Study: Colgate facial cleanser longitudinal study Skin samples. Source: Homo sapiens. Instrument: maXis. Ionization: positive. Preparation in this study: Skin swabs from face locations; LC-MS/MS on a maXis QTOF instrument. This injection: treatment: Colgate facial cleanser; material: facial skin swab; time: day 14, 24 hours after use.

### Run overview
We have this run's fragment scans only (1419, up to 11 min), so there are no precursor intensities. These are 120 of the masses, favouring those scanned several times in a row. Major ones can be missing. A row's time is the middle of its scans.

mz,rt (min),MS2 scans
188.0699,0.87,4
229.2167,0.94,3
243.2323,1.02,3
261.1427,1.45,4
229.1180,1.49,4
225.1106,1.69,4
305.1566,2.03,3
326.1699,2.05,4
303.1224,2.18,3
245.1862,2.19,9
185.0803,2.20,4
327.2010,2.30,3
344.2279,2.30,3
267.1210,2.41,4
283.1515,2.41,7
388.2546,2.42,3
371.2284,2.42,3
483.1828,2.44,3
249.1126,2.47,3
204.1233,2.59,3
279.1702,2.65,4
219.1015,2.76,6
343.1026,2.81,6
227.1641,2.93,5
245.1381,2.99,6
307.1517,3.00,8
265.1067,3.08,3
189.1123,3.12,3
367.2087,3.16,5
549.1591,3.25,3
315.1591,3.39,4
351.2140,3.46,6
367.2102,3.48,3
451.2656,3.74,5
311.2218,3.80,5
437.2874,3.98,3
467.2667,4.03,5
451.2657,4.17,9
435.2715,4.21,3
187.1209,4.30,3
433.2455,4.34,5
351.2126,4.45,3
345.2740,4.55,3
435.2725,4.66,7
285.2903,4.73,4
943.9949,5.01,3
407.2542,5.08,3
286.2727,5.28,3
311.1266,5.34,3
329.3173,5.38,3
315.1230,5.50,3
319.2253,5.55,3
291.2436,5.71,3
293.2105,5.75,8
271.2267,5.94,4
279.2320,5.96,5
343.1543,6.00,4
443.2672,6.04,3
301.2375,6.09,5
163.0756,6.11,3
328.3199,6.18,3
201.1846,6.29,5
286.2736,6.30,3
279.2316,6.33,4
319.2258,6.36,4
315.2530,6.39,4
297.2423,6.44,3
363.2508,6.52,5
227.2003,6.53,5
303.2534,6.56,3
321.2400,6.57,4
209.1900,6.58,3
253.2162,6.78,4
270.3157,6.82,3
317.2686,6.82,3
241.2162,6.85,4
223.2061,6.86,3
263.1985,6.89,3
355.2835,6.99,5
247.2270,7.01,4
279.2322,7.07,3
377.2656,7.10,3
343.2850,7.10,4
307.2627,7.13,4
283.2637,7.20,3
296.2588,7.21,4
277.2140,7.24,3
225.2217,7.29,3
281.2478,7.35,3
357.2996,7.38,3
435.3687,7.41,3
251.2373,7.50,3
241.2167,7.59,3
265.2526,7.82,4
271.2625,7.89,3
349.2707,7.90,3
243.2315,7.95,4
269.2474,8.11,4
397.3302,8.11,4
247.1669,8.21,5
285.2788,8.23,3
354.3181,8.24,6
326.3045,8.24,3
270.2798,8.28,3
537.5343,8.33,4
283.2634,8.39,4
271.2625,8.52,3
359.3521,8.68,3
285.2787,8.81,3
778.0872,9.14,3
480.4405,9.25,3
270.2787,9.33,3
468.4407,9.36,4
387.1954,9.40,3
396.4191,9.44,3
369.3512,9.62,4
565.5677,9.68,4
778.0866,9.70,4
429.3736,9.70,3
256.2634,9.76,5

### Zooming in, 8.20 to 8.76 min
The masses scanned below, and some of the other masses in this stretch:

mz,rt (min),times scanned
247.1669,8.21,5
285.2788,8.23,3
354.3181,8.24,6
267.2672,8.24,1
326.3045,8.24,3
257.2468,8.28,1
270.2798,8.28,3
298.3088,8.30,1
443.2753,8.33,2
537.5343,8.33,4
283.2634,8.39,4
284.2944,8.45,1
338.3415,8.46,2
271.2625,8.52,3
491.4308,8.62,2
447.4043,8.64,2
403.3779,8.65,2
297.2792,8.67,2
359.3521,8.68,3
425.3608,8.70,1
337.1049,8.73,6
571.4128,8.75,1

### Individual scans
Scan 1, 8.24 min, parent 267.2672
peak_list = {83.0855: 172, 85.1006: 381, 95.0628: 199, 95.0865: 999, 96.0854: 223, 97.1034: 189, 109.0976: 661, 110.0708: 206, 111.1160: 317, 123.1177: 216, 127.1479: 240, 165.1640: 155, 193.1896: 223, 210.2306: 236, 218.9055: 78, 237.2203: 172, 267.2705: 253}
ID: Ion formula C18H35O+; adduct and structure open. Confidence 0.99.
Assigned peaks: m/z 267.2705 C18H35O+ precursor; m/z 237.2203 C16H29O+ (C2H6 lost); m/z 165.1640 C12H21+ (C6H14O lost); m/z 127.1479 C9H19+ (C9H16O lost); m/z 123.1177 C9H15+ (C9H20O lost); m/z 111.1160 C8H15+ (C10H20O lost); m/z 95.0865 C7H11+ (C11H24O lost); m/z 85.1006 C6H13+ (C12H22O lost); m/z 83.0855 C6H11+ (C12H24O lost)

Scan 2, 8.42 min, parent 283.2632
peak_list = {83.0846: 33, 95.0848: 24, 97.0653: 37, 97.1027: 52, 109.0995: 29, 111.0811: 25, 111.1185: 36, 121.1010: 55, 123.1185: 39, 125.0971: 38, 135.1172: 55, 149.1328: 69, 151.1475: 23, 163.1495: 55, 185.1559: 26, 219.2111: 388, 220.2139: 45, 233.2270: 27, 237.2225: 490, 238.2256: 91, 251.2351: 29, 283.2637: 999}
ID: Likely formula C18H34O2 ([M+H]+, ion C18H35O2+). Confidence 0.87.
Assigned peaks: m/z 283.2637 C18H35O2+ precursor; m/z 251.2351 C17H31O+ (CH4O lost); m/z 237.2225 C16H29O+ (C2H6O lost); m/z 233.2270 C17H29+; m/z 219.2111 C16H27+; m/z 151.1475 C11H19+ (C7H16O2 lost); m/z 149.1328 C11H17+; m/z 135.1172 C10H15+; m/z 125.0971 C8H13O+ (C10H22O lost); m/z 121.1010 C9H13+; m/z 111.0811 C7H11O+ (C11H24O lost); m/z 97.0653 C6H9O+ (C12H26O lost); m/z 95.0848 C7H11+ (C11H24O2 lost); m/z 83.0846 C6H11+

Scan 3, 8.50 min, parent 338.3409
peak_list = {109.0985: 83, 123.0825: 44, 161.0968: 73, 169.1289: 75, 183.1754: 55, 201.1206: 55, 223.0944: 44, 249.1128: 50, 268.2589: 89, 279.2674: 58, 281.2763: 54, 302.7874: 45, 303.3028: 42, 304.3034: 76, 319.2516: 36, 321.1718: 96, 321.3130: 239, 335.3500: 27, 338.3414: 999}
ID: Ion formula C22H44NO+; adduct and structure open.

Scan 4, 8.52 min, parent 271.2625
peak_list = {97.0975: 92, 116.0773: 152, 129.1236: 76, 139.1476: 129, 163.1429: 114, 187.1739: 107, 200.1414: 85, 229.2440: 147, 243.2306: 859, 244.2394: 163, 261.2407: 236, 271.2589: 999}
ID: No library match. Ranked ion formulas (unconfirmed): C17H35O2+ 0.20. Losses from the precursor: C2H4 to 243.2306. Low-mass fragments fit 139.1476 C10H19+.

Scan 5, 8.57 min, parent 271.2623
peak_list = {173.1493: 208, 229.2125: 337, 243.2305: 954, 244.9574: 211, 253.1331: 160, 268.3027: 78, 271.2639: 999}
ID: Best ion formula, uncertain: C17H35O2+. Confidence 0.86. Class: Fatty Acyls.
Assigned peaks: m/z 271.2639 C17H35O2+ precursor; m/z 243.2305 C15H31O2+ (C2H4 lost)
Structure candidates for C17H34O2 [M+H]+, most likely first: Ethyl pentadecanoate, CCCCCCCCCCCCCCC(=O)OCC 0.26; Isopropyl myristate, CCCCCCCCCCCCCC(=O)OC(C)C 0.18; heptyl decanoate, CCCCCCCCCC(=O)OCCCCCCC 0.07; other 0.49

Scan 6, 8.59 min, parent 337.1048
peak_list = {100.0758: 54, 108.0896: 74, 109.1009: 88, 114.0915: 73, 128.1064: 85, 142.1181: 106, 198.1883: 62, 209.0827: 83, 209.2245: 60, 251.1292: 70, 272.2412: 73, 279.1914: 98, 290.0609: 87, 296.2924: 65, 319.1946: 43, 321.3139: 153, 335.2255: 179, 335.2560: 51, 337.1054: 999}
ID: Best ion formula, uncertain: C18H18NaO5+. A better scan would help confirm this.

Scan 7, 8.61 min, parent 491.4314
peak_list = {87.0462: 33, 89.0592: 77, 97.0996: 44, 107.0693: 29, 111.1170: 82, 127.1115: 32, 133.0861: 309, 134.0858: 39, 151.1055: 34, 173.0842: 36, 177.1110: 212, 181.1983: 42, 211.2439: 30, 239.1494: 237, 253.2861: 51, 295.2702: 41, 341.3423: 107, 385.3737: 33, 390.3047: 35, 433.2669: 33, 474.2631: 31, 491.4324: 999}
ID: Likely formula C28H58O6 ([M+H]+, ion C28H59O6+). Confidence 0.83.
Assigned peaks: m/z 491.4324 C28H59O6+ precursor; m/z 341.3423 C22H45O2+ (C6H14O4 lost); m/z 239.1494 C10H23O6+; m/z 127.1115 C8H15O+; m/z 111.1170 C8H15+; m/z 107.0693 C4H11O3+
Structure candidates for C28H58O6 [M+H]+, most likely first: 2-[2-[2-[2-(2-octadecoxyethoxy)ethoxy]ethoxy]ethoxy]ethanol, CCCCCCCCCCCCCCCCCCOCCOCCOCCOCCOCCO 0.32; CCCCCCCCCCOCCOCCOCCOCCOCCOCCCCCCCC 0.10; CCCCCCCCCCCCOCCOCCOCCOCCOCCOCCCCCC 0.07; CCCCCCCCCCCCCOCCOCCOCCOCCOCCOCCCCC 0.06; CCCCCCCCCC(CCCCCCC)COCCOCCOCCOCCOCCO 0.04; other 0.41

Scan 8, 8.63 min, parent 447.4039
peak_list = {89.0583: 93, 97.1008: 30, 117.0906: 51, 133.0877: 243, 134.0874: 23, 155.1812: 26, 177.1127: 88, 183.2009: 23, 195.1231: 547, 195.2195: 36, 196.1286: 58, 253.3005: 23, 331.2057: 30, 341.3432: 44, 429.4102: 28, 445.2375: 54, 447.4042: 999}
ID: Likely formula C26H54O5 ([M+H]+, ion C26H55O5+). Confidence 0.90.
Assigned peaks: m/z 447.4042 C26H55O5+ precursor; m/z 341.3432 C22H45O2+ (C4H10O3 lost); m/z 195.1231 C8H19O5+; m/z 117.0906 C6H13O2+; m/z 97.1008 C7H13+
Structure candidates for C26H54O5 [M+H]+, most likely first: 2-[2-[2-(2-octadecoxyethoxy)ethoxy]ethoxy]ethanol, CCCCCCCCCCCCCCCCCCOCCOCCOCCOCCO 0.49; other 0.51

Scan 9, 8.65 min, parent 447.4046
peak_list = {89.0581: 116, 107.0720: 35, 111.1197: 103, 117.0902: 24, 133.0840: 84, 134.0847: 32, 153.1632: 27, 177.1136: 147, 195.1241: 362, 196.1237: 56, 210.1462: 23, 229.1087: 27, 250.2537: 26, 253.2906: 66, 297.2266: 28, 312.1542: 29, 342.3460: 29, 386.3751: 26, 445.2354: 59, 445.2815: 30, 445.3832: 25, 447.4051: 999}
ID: Best ion formula, uncertain: C26H55O5+. A better scan would help confirm this.

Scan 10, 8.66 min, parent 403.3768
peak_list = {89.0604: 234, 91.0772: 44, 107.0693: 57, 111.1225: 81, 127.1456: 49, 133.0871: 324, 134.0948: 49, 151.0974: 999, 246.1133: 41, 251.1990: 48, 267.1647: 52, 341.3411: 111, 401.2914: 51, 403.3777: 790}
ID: Tentatively 2-[2-(2-octadecoxyethoxy)ethoxy]ethanol, CCCCCCCCCCCCCCCCCCOCCOCCOCCO or a related isomer (C24H50O4, [M+H]+). A better scan would help confirm this. Confidence 0.64.
Assigned peaks: m/z 403.3777 C24H51O4+ precursor; m/z 341.3411 C22H45O2+ (C2H6O2 lost); m/z 151.0974 C6H15O4+; m/z 107.0693 C4H11O3+

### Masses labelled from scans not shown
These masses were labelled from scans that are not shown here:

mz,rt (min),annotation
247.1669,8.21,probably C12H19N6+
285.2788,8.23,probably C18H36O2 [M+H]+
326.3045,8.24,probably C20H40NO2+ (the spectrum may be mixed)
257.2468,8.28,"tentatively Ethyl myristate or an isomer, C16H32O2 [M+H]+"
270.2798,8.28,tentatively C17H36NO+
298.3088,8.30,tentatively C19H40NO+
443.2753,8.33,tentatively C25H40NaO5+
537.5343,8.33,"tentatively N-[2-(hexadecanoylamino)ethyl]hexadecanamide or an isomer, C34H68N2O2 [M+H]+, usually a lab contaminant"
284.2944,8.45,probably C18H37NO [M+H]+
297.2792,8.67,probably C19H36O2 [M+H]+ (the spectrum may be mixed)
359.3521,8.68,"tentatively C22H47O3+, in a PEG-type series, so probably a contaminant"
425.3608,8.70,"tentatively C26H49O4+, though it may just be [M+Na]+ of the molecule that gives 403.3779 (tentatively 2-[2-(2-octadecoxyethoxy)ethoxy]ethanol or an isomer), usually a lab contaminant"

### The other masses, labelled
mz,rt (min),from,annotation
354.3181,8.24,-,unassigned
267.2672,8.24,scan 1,C18H35O+
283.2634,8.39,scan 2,probably C18H34O2 [M+H]+
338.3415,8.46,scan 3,probably C22H44NO+
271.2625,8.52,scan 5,tentatively C17H35O2+
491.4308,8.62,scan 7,"probably C28H58O6 [M+H]+, in a PEG-type series, so probably a contaminant"
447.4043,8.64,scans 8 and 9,"probably C26H54O5 [M+H]+, in a PEG-type series, so probably a contaminant"
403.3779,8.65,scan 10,"tentatively 2-[2-(2-octadecoxyethoxy)ethoxy]ethanol or an isomer, C24H50O4 [M+H]+, usually a lab contaminant"
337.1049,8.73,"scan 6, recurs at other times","tentatively C18H18NaO5+ (perhaps background, or a peak's tail)"
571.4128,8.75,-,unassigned